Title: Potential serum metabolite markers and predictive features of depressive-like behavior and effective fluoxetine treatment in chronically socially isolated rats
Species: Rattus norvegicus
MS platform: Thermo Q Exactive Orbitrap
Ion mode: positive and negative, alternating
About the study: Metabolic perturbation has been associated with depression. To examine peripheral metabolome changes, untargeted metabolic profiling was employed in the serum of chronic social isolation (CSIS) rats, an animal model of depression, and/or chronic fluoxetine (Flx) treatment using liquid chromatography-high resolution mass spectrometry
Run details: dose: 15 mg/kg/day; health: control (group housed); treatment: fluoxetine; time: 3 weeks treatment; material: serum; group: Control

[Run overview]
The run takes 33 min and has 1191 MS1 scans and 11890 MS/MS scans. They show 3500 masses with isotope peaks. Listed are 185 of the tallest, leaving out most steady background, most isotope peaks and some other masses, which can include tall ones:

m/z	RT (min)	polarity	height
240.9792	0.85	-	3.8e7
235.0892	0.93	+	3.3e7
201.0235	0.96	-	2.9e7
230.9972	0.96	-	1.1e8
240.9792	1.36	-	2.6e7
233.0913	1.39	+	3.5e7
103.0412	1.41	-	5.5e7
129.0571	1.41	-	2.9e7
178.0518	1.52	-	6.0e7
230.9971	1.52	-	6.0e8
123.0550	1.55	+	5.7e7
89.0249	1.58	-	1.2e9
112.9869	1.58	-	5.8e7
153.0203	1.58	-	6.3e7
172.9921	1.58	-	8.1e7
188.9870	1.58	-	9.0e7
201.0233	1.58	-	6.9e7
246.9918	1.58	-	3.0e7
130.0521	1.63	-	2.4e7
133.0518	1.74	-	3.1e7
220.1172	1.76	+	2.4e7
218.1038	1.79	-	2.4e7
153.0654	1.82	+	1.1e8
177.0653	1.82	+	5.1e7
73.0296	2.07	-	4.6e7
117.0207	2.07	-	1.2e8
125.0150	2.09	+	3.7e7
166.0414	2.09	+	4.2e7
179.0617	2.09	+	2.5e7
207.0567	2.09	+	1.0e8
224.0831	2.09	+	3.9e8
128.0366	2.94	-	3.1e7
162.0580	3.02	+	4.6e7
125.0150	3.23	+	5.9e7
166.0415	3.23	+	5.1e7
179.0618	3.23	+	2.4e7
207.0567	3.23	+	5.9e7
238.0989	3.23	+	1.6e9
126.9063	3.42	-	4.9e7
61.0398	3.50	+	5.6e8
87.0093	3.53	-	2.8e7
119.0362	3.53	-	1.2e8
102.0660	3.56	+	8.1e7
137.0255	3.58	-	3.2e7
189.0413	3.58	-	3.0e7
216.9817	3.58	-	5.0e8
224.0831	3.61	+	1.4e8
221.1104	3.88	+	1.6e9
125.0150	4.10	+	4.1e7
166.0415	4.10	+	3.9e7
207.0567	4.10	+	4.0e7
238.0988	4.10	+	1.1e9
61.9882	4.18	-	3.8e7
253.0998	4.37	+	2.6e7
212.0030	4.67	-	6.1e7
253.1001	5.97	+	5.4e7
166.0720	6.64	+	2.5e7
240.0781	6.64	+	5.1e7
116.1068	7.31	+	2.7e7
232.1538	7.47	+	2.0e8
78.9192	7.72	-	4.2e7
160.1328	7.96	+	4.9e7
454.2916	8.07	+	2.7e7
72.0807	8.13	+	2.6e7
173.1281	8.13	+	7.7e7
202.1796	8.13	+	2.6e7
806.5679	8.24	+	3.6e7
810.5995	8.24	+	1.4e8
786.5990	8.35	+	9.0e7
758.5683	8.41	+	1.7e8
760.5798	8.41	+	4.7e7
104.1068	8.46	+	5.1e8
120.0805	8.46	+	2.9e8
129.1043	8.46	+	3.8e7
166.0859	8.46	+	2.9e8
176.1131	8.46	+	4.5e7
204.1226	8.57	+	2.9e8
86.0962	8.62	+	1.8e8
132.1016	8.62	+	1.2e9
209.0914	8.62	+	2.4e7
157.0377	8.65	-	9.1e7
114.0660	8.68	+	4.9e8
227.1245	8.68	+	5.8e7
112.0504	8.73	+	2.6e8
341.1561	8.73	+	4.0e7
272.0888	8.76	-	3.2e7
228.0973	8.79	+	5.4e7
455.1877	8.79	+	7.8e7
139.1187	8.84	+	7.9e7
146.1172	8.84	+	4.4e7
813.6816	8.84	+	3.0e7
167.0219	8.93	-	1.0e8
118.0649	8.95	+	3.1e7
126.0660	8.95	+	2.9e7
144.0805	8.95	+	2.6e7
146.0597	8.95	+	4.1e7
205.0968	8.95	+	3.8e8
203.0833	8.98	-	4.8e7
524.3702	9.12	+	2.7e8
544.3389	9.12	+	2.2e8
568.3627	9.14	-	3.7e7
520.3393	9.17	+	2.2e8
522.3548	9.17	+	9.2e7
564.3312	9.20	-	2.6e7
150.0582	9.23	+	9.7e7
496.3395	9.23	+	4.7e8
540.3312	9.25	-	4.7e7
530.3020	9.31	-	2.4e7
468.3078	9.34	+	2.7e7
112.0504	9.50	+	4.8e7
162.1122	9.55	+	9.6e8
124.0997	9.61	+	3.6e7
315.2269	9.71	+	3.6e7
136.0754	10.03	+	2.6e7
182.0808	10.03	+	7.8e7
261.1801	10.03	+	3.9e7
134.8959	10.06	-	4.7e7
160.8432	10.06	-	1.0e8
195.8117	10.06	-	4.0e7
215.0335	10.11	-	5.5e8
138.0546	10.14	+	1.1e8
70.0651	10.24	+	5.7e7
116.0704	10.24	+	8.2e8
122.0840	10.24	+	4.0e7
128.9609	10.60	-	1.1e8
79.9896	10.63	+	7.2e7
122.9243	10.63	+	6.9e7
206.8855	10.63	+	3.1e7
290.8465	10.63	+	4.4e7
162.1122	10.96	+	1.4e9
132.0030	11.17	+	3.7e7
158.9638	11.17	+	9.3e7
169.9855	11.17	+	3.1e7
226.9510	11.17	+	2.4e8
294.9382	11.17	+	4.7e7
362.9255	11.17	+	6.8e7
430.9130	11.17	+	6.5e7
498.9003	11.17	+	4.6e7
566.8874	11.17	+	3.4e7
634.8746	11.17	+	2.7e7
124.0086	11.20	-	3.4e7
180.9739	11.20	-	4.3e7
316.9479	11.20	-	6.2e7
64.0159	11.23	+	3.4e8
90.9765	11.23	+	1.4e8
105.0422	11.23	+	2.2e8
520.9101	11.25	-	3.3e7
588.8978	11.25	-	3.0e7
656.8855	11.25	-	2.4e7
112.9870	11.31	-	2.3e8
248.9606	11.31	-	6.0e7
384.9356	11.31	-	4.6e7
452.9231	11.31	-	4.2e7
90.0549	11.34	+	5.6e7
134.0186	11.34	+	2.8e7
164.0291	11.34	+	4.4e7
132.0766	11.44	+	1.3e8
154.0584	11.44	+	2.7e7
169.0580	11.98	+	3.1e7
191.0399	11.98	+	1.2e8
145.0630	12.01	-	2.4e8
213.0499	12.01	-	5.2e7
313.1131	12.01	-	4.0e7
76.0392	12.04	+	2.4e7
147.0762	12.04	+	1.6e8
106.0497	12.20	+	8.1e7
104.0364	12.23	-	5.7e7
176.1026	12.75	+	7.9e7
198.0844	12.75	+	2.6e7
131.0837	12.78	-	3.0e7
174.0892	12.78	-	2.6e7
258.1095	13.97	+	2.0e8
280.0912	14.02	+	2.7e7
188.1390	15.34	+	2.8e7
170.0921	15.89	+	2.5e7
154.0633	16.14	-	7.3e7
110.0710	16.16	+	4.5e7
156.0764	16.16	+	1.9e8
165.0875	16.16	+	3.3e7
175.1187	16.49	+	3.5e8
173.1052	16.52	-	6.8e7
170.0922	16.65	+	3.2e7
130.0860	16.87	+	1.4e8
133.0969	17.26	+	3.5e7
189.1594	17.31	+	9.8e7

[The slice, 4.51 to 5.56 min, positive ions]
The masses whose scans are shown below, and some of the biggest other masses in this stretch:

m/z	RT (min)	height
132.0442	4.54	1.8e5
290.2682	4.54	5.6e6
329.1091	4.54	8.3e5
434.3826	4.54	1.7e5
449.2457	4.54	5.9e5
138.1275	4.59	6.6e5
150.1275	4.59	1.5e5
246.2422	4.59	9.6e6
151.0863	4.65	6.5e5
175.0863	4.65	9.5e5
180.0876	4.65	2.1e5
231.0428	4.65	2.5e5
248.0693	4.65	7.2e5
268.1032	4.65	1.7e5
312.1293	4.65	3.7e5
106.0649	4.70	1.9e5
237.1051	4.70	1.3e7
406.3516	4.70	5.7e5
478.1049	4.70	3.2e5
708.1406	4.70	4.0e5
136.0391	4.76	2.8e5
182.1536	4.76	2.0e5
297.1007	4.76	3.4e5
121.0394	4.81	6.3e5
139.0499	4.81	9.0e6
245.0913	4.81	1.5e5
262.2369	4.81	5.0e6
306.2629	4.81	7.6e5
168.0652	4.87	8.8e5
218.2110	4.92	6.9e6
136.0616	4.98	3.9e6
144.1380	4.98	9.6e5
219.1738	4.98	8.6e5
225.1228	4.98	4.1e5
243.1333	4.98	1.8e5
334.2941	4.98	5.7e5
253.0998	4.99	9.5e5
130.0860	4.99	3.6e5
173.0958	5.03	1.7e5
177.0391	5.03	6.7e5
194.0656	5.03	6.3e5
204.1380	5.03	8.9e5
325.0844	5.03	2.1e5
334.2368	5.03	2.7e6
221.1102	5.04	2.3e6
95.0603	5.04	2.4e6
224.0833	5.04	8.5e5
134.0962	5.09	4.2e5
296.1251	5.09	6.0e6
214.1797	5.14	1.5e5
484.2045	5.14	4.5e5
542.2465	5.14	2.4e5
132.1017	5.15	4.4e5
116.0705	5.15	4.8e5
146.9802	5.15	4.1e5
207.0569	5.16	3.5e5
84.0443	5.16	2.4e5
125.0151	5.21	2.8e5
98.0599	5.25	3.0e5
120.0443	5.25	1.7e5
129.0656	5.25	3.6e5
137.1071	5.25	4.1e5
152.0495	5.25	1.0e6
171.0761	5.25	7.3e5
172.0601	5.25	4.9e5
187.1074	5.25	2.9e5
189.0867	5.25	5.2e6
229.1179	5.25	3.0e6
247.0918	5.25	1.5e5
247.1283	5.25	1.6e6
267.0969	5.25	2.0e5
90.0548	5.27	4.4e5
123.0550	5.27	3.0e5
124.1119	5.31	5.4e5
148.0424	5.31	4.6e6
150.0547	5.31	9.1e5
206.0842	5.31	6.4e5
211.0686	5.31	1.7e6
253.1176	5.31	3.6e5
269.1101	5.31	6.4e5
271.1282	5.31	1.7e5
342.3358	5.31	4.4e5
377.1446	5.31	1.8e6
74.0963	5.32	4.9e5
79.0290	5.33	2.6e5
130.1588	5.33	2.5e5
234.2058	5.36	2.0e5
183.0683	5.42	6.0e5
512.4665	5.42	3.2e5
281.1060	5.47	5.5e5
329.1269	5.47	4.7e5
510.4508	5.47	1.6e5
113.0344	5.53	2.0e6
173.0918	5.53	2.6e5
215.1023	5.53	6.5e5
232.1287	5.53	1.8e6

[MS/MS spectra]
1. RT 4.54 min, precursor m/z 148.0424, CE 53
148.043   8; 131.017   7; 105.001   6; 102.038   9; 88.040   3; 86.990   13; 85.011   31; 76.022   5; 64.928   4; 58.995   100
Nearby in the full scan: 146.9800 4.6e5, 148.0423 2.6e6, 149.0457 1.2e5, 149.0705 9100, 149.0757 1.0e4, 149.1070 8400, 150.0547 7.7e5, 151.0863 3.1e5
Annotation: The ion is C5H10NO2S+. Estimated probability 1.00. Class: Carboxylic acids and derivatives.
Annotated peaks:
58.995 C2H3S+
76.022 C2H6NS+
85.011 C4H5S+
86.990 C3H3OS+
102.038 C4H8NS+
105.001 C3H5O2S+
131.017 C5H7O2S+
148.043 precursor

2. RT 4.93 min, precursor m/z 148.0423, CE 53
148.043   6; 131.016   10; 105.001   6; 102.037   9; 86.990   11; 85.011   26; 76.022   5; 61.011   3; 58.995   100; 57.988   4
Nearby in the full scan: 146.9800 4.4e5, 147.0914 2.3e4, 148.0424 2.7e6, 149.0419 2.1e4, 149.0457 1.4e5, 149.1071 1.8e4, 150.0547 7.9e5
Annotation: The ion is C5H10NO2S+. Estimated probability 1.00. Class: Carboxylic acids and derivatives.
Annotated peaks:
58.995 C2H3S+
76.022 C2H6NS+
85.011 C4H5S+
86.990 C3H3OS+
102.037 C4H8NS+
105.001 C3H5O2S+
131.016 C5H7O2S+
148.043 precursor

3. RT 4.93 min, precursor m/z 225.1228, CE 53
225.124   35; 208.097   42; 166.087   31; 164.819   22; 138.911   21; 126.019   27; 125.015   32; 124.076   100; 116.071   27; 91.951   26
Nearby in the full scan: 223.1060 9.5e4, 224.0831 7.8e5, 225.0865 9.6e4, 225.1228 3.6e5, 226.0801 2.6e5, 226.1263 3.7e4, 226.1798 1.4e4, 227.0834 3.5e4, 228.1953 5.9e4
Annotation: Best ion formula, uncertain: C11H17N2O3+. Estimated probability 0.78.
Annotated peaks:
116.071 C5H10NO2+
124.076 C7H10NO+
126.019 C5H4NO3+
166.087 C9H12NO2+
208.097 C11H14NO3+
225.124 precursor

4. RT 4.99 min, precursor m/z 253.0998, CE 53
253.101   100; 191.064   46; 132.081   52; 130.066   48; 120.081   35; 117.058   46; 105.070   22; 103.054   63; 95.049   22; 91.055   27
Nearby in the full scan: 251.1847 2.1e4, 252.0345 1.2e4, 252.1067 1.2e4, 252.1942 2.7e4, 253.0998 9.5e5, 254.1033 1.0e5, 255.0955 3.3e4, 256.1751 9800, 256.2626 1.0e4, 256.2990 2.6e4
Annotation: C12H17N2O2S+; most likely C12H16N2O2S as [M+H]+. No structure assigned. Estimated probability 0.91.
Annotated peaks:
91.055 C7H7+
95.049 C6H7O+
103.054 C8H7+
105.070 C8H9+
117.058 C8H7N+•
120.081 C8H10N+
130.066 C9H8N+
132.081 C9H10N+
191.064 C10H11N2S+
253.101 precursor

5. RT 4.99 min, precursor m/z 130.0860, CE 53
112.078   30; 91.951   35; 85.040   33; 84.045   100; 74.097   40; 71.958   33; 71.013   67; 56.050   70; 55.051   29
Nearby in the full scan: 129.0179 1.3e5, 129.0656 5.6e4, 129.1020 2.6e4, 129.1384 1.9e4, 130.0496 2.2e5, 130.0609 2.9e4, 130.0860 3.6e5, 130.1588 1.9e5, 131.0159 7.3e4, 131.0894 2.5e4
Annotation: The ion is C6H12NO2+. Estimated probability 0.98.
Annotated peaks:
56.050 C3H6N+
71.013 C3H3O2+
74.097 C4H12N+
84.045 C4H6NO+
Ranked candidates for C6H11NO2 [M+H]+:
Isonipecotic acid, O=C(O)C1CCNCC1, p=0.11
none of these, p=0.89

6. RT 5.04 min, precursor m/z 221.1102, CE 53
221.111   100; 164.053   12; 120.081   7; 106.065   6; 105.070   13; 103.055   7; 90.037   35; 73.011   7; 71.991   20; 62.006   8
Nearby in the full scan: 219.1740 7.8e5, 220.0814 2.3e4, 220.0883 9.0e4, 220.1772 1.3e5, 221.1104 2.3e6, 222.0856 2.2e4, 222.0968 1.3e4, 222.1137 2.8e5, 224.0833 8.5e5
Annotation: C12H16N2S, seen as [M+H]+. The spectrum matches Xylazine, Cc1cccc(C)c1NC1=NCCCS1 (MSI level 2). A positional isomer or stereoisomer could give the same spectrum. Belongs to Benzenoids > Benzene and substituted derivatives.
Annotated peaks:
62.006 CH4NS+
71.991 C2H2NS+
73.011 C3H5S+
90.037 C3H8NS+
103.055 C8H7+
105.070 C8H9+ from *c1c(C)cccc1C
106.065 C7H8N+
120.081 C8H10N+ from *Nc1c(C)cccc1C
164.053 C9H10NS+
221.111 precursor

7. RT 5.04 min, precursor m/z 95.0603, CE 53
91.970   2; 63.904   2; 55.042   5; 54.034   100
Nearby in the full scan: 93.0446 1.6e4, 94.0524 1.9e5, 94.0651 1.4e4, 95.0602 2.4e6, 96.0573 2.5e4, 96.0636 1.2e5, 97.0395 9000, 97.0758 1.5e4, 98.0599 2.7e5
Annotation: The ion is C5H7N2+. Estimated probability 0.97.
Annotated peaks:
54.034 C3H4N+

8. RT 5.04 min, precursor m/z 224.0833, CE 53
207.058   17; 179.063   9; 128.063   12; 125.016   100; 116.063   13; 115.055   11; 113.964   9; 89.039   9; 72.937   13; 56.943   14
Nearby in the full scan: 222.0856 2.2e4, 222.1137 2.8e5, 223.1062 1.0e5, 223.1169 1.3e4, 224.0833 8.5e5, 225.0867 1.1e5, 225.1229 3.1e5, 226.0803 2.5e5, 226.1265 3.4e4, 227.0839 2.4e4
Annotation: The ion is C12H15ClNO+. Estimated probability 1.00. Class: Benzene and substituted derivatives.
Annotated peaks:
89.039 C7H5+
115.055 C9H7+
116.063 C9H8+•
125.016 C7H6Cl+
128.063 C10H8+•
179.063 C11H12Cl+
207.058 C12H12ClO+

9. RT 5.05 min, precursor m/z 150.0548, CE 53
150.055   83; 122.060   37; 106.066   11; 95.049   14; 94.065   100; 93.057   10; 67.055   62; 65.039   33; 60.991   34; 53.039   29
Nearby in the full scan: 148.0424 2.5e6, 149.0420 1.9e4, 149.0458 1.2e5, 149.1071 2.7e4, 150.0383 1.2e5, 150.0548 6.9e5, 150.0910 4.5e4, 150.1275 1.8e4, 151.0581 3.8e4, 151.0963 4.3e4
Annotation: The ion is C8H8NO2+. Estimated probability 1.00. Class: Pyridines and derivatives.
Annotated peaks:
53.039 C4H5+
65.039 C5H5+
67.055 C5H7+
93.057 C6H7N+•
94.065 C6H8N+
95.049 C6H7O+
106.066 C7H8N+
122.060 C7H8NO+
150.055 precursor

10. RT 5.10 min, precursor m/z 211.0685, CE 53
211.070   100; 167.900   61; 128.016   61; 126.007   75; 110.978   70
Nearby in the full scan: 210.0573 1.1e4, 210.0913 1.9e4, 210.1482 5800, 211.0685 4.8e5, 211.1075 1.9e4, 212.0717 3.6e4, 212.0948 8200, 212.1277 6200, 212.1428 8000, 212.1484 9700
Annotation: The ion is C7H12N2NaO4+. Another ion of the same compound would help confirm this. Much of the strong signal is not assigned to this ion.

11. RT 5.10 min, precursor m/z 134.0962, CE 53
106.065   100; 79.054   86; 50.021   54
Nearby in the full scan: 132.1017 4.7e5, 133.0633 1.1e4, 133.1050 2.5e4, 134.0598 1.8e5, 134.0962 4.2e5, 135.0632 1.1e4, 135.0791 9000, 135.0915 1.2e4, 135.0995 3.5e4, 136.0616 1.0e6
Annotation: C9H12N+; most likely C9H11N as [M+H]+. No structure assigned. Estimated probability 0.77.
Annotated peaks:
79.054 C6H7+
106.065 C7H8N+

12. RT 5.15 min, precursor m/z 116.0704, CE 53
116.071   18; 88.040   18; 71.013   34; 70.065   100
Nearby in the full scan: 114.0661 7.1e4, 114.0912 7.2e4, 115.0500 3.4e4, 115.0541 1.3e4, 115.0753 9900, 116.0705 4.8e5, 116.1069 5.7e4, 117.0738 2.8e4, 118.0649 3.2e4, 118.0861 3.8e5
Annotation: C5H10NO2+; most likely C5H9NO2 as [M+H]+. No structure assigned. Estimated probability 0.88.
Annotated peaks:
70.065 C4H8N+
71.013 C3H3O2+
88.040 C3H6NO2+
116.071 precursor
Ranked candidates for C5H9NO2 [M+H]+:
Proline, O=C(O)C1CCCN1, p=0.41
none of these, p=0.59

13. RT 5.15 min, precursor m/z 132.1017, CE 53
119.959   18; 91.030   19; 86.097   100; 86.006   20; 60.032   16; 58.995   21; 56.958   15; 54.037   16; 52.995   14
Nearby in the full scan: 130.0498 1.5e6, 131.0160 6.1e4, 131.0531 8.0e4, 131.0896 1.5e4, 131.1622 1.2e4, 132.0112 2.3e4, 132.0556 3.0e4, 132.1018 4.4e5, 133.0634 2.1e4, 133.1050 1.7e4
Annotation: C6H14NO2+; most likely C6H13NO2 as [M+H]+. No structure assigned. Much of the strong signal is not assigned to this ion.

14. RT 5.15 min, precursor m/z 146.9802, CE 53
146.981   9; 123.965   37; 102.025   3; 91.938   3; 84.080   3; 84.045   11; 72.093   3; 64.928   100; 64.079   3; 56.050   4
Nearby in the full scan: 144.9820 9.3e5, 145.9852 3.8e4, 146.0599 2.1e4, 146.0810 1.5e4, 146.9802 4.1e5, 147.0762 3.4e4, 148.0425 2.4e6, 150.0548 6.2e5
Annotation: Likely inorganic or metal-containing ion. Estimated probability 0.80.

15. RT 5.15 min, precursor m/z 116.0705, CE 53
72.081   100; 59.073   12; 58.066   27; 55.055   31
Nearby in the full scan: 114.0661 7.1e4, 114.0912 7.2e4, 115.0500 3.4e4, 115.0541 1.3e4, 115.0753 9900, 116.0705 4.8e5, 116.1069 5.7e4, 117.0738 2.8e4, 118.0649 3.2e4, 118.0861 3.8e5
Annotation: The ion is C5H10NO2+. Estimated probability 1.00.
Annotated peaks:
55.055 C4H7+
58.066 C3H8N+
72.081 C4H10N+

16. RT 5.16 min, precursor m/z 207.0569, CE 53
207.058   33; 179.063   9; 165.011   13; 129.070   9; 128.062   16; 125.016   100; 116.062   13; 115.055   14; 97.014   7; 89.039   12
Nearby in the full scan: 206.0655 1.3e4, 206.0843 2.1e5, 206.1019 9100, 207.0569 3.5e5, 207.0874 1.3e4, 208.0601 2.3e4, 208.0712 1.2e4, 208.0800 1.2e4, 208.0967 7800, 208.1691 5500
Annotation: The ion is C12H12ClO+. Estimated probability 0.99.
Annotated peaks:
89.039 C7H5+
115.055 C9H7+
116.062 C9H8+•
125.016 C7H6Cl+
128.062 C10H8+•
129.070 C10H9+
165.011 C9H6ClO+
179.063 C11H12Cl+
207.058 precursor
Ranked candidates for C12H13ClO2 [M+H-H2O]+:
2-(2-chlorophenyl)-2-hydroxycyclohexan-1-one, O=C1CCCCC1(O)c1ccccc1Cl, p=0.15
none of these, p=0.85

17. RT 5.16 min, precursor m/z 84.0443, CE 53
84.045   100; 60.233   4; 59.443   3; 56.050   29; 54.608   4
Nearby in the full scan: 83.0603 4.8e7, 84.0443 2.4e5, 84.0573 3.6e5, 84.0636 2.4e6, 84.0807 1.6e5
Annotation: C4H6NO+; most likely C4H5NO as [M+H]+. No structure assigned. A better scan would help confirm this. Estimated probability 0.80. The spectrum may be mixed.
Annotated peaks:
56.050 C3H6N+
84.045 precursor
Ranked candidates for C4H5NO [M+H]+:
3-methylideneazetidin-2-one, C=C1CNC1=O, p=0.05
allyl isocyanate, C=CCN=C=O, p=0.03
3-ethenylaziridin-2-one, C=CC1NC1=O, p=0.03
none of these, p=0.89

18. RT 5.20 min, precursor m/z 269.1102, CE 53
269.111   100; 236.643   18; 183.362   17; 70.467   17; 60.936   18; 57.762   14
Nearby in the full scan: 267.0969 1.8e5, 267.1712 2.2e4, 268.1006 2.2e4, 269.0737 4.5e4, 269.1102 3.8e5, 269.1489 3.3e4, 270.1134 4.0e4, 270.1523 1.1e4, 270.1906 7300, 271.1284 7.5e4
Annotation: The ion is C10H18N2NaO5+. Another ion of the same compound would help confirm this.

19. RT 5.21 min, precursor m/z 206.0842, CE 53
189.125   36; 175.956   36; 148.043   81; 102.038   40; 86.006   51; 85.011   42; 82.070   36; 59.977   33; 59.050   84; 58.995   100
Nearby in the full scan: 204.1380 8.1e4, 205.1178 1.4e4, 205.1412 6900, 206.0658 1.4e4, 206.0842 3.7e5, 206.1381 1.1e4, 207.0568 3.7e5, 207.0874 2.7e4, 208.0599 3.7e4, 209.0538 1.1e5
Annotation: Best ion formula, uncertain: C8H16NO3S+. Estimated probability 0.87.
Annotated peaks:
58.995 C2H3S+
59.050 C3H7O+
85.011 C4H5S+
86.006 C3H4NS+
102.038 C4H8NS+
148.043 C5H10NO2S+

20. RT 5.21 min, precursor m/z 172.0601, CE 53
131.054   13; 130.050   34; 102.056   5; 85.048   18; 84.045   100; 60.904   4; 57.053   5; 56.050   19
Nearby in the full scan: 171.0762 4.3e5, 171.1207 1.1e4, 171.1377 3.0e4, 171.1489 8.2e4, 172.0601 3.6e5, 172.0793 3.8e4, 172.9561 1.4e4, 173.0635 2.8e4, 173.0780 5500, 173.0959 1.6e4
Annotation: The ion is C7H10NO4+. Estimated probability 0.99.
Annotated peaks:
56.050 C3H6N+
84.045 C4H6NO+
102.056 C4H8NO2+
130.050 C5H8NO3+

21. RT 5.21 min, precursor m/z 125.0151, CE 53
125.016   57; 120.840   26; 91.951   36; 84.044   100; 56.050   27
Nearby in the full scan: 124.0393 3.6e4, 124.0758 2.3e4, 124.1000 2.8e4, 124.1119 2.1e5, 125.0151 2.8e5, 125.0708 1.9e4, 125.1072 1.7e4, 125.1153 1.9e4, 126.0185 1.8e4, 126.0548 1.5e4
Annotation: Best ion formula, uncertain: C7H6Cl+. A better scan would help confirm this. Much of the strong signal is not assigned to this ion.

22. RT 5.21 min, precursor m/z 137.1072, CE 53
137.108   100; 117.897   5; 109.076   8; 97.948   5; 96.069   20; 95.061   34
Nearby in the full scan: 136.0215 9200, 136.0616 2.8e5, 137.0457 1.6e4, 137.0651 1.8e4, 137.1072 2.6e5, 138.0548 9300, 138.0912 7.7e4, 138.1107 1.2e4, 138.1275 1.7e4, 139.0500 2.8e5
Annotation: C8H13N2+; most likely C8H12N2 as [M+H]+. No structure assigned. Estimated probability 0.74.
Annotated peaks:
95.061 C5H7N2+
109.076 C6H9N2+
137.108 precursor
Ranked candidates for C8H12N2 [M+H]+:
2-Methyl-3-propylpyrazine, CCCc1nccnc1C, p=0.12
2-(cyclopropylmethyl)-1-methylimidazole, Cn1ccnc1CC1CC1, p=0.05
1-methyl-5-methylidene-4-prop-2-enyl-4H-pyrazole, C=CCC1C=NN(C)C1=C, p=0.04
none of these, p=0.79

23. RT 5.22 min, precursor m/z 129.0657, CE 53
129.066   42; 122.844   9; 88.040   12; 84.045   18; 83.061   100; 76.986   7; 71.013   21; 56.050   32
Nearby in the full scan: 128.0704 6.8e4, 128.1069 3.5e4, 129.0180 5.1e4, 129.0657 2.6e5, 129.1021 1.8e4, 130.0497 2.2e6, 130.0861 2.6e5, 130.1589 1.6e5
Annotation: C5H9N2O2+; most likely C5H8N2O2 as [M+H]+. No structure assigned. Estimated probability 0.91. Class: Carboxylic acids and derivatives.
Annotated peaks:
56.050 C3H6N+
71.013 C3H3O2+
83.061 C4H7N2+
84.045 C4H6NO+
88.040 C3H6NO2+
129.066 precursor
Ranked candidates for C5H8N2O2 [M+H]+:
1,2,5,6-tetrahydropyrimidine-6-carboxylic acid, O=C(O)C1CC=NCN1, p=0.08
2-methyl-4,5-dihydro-1H-imidazole-5-carboxylic acid, CC1=NCC(C(=O)O)N1, p=0.06
none of these, p=0.86

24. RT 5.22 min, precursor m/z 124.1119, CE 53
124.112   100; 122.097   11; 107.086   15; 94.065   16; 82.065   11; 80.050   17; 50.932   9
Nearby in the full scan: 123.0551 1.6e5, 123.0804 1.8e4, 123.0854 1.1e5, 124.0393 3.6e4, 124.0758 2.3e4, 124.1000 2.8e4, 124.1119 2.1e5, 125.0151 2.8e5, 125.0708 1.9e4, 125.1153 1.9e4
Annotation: The ion is C8H14N+. Estimated probability 0.90.
Annotated peaks:
80.050 C5H6N+
82.065 C5H8N+
94.065 C6H8N+
107.086 C8H11+
124.112 precursor

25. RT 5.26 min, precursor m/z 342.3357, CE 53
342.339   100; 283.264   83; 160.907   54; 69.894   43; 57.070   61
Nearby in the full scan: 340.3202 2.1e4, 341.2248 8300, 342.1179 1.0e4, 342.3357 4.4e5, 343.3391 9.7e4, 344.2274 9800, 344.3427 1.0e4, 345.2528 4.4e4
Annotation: The ion is C21H44NO2+. Estimated probability 0.96.
Annotated peaks:
57.070 C4H9+
283.264 C18H35O2+
342.339 precursor
Ranked candidates for C21H44NO2 [M]+:
hexadecanoylcholine, CCCCCCCCCCCCCCCC(=O)OCC[N+](C)(C)C, p=0.24
none of these, p=0.76

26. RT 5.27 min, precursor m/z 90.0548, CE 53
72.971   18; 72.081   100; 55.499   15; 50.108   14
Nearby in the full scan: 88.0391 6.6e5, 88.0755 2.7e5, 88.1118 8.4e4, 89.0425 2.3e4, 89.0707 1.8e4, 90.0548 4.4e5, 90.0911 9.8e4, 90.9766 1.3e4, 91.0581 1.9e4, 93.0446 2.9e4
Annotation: The ion is C3H8NO2+. A better scan would help confirm this. Much of the strong signal is not assigned to this ion.

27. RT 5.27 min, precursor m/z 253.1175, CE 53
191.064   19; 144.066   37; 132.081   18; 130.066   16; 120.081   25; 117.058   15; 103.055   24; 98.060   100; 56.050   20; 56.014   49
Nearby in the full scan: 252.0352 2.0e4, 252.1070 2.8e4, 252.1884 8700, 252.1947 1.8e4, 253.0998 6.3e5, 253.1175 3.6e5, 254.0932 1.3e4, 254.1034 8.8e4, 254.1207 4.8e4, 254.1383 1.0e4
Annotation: Best ion formula, uncertain: C12H17N2O4+. Estimated probability 0.87. The spectrum may be mixed.
Annotated peaks:
56.014 C2H2NO+
56.050 C3H6N+
98.060 C5H8NO+
103.055 C8H7+
117.058 C8H7N+•
120.081 C8H10N+
130.066 C9H8N+
132.081 C9H10N+
144.066 C6H10NO3+

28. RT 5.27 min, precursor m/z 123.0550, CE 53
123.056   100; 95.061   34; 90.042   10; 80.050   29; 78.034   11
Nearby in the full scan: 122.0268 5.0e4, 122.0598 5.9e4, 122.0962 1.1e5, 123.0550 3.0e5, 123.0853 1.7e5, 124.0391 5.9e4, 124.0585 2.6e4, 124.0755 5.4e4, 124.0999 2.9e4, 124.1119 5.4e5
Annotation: C6H7N2O+; most likely C6H6N2O as [M+H]+. No structure assigned. Estimated probability 0.82.
Annotated peaks:
78.034 C5H4N+
80.050 C5H6N+
95.061 C5H7N2+
123.056 precursor
Ranked candidates for C6H6N2O [M+H]+:
Isonicotinamide, NC(=O)c1ccncc1, p=0.34
none of these, p=0.66

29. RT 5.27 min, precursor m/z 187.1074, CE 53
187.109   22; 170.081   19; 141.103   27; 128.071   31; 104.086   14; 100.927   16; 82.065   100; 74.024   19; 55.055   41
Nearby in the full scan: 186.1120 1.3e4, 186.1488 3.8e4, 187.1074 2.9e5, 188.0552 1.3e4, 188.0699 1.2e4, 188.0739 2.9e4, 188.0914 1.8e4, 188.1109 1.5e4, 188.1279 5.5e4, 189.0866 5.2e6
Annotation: The ion is C8H15N2O3+. Estimated probability 1.00. Class: Carboxylic acids and derivatives.
Annotated peaks:
55.055 C4H7+
74.024 C2H4NO2+
82.065 C5H8N+
128.071 C6H10NO2+
141.103 C7H13N2O+
170.081 C8H12NO3+
187.109 precursor

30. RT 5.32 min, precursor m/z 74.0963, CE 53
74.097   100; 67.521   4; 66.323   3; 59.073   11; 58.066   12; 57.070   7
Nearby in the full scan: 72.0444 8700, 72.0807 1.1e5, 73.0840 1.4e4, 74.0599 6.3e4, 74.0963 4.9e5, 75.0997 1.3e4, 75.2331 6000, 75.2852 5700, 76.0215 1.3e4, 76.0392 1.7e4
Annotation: The ion is C4H12N+. Estimated probability 1.00. Class: Organonitrogen compounds.
Annotated peaks:
57.070 C4H9+
58.066 C3H8N+
74.097 precursor

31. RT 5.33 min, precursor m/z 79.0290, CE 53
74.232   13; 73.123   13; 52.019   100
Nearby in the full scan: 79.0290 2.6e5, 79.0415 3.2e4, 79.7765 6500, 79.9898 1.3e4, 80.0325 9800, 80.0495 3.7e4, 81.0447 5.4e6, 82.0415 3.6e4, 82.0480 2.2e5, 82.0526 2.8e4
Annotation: C4H3N2+; most likely C4H2N2 as [M+H]+. No structure assigned. A better scan would help confirm this. Estimated probability 0.77.
Annotated peaks:
52.019 C3H2N+

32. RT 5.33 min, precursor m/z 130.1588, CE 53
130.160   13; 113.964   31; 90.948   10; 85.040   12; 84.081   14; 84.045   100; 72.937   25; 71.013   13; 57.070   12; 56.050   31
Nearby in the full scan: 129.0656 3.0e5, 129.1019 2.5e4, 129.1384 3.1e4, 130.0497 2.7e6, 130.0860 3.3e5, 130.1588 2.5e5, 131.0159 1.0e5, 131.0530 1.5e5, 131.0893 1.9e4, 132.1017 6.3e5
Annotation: Best ion formula, uncertain: C8H20N+. Much of the strong signal is not assigned to this ion. The spectrum may be mixed.

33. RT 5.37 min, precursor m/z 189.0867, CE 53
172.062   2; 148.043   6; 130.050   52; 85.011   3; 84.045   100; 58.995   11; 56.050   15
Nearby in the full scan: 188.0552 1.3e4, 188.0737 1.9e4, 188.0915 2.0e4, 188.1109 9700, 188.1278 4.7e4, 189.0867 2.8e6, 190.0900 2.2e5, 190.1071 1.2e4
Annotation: Tentatively Aceglutamide, CC(=O)NC(CCC(N)=O)C(=O)O or a related isomer (C7H12N2O4, [M+H]+). Estimated probability 0.62. Class: Carboxylic acids and derivatives.
Annotated peaks:
56.050 C3H6N+
84.045 C4H6NO+
130.050 C5H8NO3+
Ranked candidates for C7H12N2O4 [M+H]+:
Aceglutamide, CC(=O)NC(CCC(N)=O)C(=O)O, p=0.49
none of these, p=0.51

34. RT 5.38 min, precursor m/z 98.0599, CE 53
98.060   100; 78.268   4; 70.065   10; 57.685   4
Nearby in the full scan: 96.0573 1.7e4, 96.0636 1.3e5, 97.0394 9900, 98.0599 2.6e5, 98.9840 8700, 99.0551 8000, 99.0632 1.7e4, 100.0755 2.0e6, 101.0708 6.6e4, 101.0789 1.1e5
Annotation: The ion is C5H8NO+. A better scan would help confirm this. Estimated probability 0.98.
Annotated peaks:
70.065 C4H8N+
98.060 precursor
Ranked candidates for C5H7NO [M+H]+:
2,4-Dimethyloxazole, Cc1coc(C)n1, p=0.42
none of these, p=0.58

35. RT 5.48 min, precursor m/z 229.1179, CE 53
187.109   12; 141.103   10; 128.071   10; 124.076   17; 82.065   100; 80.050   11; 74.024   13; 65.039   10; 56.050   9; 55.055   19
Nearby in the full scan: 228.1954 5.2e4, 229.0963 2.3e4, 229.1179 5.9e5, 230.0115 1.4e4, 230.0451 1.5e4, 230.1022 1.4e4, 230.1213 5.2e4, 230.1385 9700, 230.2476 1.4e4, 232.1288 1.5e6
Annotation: The ion is C10H17N2O4+. Estimated probability 1.00. Class: Carboxylic acids and derivatives.
Annotated peaks:
55.055 C4H7+
56.050 C3H6N+
65.039 C5H5+
74.024 C2H4NO2+
80.050 C5H6N+
82.065 C5H8N+
124.076 C7H10NO+
128.071 C6H10NO2+
141.103 C7H13N2O+
187.109 C8H15N2O3+

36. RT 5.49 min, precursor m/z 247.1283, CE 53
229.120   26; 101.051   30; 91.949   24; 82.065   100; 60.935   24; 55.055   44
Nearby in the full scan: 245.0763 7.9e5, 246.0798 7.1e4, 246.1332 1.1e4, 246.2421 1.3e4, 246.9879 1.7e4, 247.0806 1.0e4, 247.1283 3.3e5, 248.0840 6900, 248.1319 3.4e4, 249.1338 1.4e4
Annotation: C10H19N2O5+; most likely C10H18N2O5 as [M+H]+. No structure assigned. Estimated probability 0.91. Class: Carboxylic acids and derivatives.
Annotated peaks:
55.055 C4H7+
82.065 C5H8N+
229.120 C10H17N2O4+

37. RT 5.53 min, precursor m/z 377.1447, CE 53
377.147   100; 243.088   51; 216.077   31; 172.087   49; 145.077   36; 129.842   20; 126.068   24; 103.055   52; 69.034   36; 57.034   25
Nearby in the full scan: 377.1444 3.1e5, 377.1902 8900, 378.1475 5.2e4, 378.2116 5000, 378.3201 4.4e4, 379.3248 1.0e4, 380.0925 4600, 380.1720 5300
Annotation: Likely Riboflavin, Cc1cc2nc3c(=O)[nH]c(=O)nc-3n(CC(O)C(O)C(O)CO)c2cc1C (C17H20N4O6, [M+H]+). Estimated probability 0.83. Class: Pteridines and derivatives.
Annotated peaks:
57.034 C3H5O+
69.034 C4H5O+
103.055 C8H7+
145.077 C9H9N2+
172.087 C10H10N3+
216.077 C11H10N3O2+
243.088 C12H11N4O2+ from *n1c2nc(=O)[nH]c(=O)c-2nc2cc(C)c(C)cc21
377.147 precursor
Ranked candidates for C17H20N4O6 [M+H]+:
Riboflavin, Cc1cc2nc3c(=O)[nH]c(=O)nc-3n(CC(O)C(O)C(O)CO)c2cc1C, p=0.83
none of these, p=0.17

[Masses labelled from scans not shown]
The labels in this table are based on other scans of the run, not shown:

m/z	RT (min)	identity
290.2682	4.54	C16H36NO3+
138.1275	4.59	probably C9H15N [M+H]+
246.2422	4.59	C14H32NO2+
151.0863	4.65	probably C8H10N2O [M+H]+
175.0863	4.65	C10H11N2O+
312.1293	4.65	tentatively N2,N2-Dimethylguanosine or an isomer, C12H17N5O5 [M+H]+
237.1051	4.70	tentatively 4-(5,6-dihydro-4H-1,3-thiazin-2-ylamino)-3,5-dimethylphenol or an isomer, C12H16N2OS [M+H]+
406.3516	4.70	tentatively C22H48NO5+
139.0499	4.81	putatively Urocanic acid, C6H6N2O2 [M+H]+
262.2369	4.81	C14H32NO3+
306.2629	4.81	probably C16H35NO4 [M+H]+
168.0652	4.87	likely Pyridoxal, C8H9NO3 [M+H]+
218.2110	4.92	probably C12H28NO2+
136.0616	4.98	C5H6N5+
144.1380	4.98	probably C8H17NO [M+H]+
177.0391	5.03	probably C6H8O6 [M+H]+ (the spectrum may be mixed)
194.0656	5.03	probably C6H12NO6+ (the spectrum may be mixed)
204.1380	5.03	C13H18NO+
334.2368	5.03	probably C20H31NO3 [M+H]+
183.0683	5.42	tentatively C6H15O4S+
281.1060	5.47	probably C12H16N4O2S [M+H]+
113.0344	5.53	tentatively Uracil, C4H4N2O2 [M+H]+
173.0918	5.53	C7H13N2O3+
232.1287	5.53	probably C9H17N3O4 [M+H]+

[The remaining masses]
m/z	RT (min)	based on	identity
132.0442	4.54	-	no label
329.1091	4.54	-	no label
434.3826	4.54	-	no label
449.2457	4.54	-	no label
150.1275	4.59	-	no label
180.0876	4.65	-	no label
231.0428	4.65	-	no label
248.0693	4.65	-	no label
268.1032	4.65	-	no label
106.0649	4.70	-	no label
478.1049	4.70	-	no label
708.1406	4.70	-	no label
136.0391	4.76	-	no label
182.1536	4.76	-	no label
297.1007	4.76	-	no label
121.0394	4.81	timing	probably [M+H-H2O]+ of the molecule that gives 139.0499 (putatively Urocanic acid)
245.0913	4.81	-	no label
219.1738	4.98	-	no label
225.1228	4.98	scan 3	tentatively C11H17N2O3+
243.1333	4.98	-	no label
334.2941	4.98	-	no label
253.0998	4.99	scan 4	probably C12H16N2O2S [M+H]+
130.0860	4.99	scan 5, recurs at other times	C6H12NO2+ (perhaps background, or a peak's tail)
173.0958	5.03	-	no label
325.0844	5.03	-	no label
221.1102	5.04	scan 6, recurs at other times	putatively Xylazine, C12H16N2S [M+H]+ (perhaps background, or a peak's tail)
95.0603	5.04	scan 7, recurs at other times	C5H7N2+ (perhaps background, or a peak's tail)
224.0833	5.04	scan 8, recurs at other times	C12H15ClNO+ (perhaps background, or a peak's tail)
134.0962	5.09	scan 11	probably C9H11N [M+H]+
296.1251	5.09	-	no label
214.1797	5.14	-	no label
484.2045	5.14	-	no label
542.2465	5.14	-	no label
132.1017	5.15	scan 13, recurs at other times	probably C6H13NO2 [M+H]+ (the spectrum may be mixed) (perhaps background, or a peak's tail)
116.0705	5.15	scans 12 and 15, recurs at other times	probably C5H9NO2 [M+H]+ (perhaps background, or a peak's tail)
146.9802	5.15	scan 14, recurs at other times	probably an inorganic or metal-containing ion (perhaps background, or a peak's tail)
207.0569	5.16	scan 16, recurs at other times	C12H12ClO+ (perhaps background, or a peak's tail)
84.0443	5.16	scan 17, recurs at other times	probably C4H5NO [M+H]+ (the spectrum may be mixed) (perhaps background, or a peak's tail)
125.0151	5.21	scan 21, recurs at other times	tentatively C7H6Cl+ (the spectrum may be mixed) (perhaps background, or a peak's tail)
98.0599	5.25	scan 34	probably C5H8NO+
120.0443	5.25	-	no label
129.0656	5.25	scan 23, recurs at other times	probably C5H8N2O2 [M+H]+ (perhaps background, or a peak's tail)
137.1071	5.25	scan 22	probably C8H12N2 [M+H]+
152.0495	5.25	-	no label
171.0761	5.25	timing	probably [M+H-H2O]+ of the molecule that gives 189.0867 (tentatively Aceglutamide or an isomer)
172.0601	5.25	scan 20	C7H10NO4+
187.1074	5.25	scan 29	C8H15N2O3+
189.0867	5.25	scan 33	tentatively Aceglutamide or an isomer, C7H12N2O4 [M+H]+
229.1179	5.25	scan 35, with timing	probably [M+H-H2O]+ of the molecule that gives 247.1283 (C10H18N2O5)
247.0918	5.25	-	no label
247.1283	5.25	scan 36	probably C10H18N2O5 [M+H]+
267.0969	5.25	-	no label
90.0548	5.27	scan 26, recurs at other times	probably C3H8NO2+ (the spectrum may be mixed) (perhaps background, or a peak's tail)
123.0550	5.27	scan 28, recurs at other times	probably C6H6N2O [M+H]+ (perhaps background, or a peak's tail)
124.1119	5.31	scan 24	C8H14N+
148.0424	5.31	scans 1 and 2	C5H10NO2S+
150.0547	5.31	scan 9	C8H8NO2+
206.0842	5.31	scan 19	tentatively C8H16NO3S+
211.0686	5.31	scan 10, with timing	probably [M+Na]+ of the molecule that gives 189.0867 (tentatively Aceglutamide or an isomer)
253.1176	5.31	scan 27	tentatively C12H17N2O4+ (the spectrum may be mixed)
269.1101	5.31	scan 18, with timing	probably [M+Na]+ of the molecule that gives 247.1283 (C10H18N2O5)
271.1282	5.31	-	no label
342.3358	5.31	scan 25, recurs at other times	C21H44NO2+ (perhaps background, or a peak's tail)
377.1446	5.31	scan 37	likely Riboflavin, C17H20N4O6 [M+H]+
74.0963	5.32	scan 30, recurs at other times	C4H12N+ (perhaps background, or a peak's tail)
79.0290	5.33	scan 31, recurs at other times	probably C4H2N2 [M+H]+ (perhaps background, or a peak's tail)
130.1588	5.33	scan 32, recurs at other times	tentatively C8H20N+ (the spectrum may be mixed) (perhaps background, or a peak's tail)
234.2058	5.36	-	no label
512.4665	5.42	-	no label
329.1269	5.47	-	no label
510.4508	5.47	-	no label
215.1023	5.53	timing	probably [M+H-NH3]+ of the molecule that gives 232.1287 (C9H17N3O4)

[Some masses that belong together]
- At 4.81 min, 2 masses probably come from one molecule, putatively Urocanic acid (C6H6N2O2): 139.0499 [M+H]+ and 121.0394 [M+H-H2O]+.
- At 5.25 min, 3 masses probably come from one molecule, tentatively Aceglutamide or an isomer (C7H12N2O4): 189.0867 [M+H]+, 211.0686 [M+Na]+ and 171.0761 [M+H-H2O]+.
- At 5.25 min, 3 masses probably come from one molecule, C10H18N2O5: 247.1283 [M+H]+, 269.1101 [M+Na]+ and 229.1179 [M+H-H2O]+.
- At 5.53 min, 2 masses probably come from one molecule, C9H17N3O4: 232.1287 [M+H]+ and 215.1023 [M+H-NH3]+.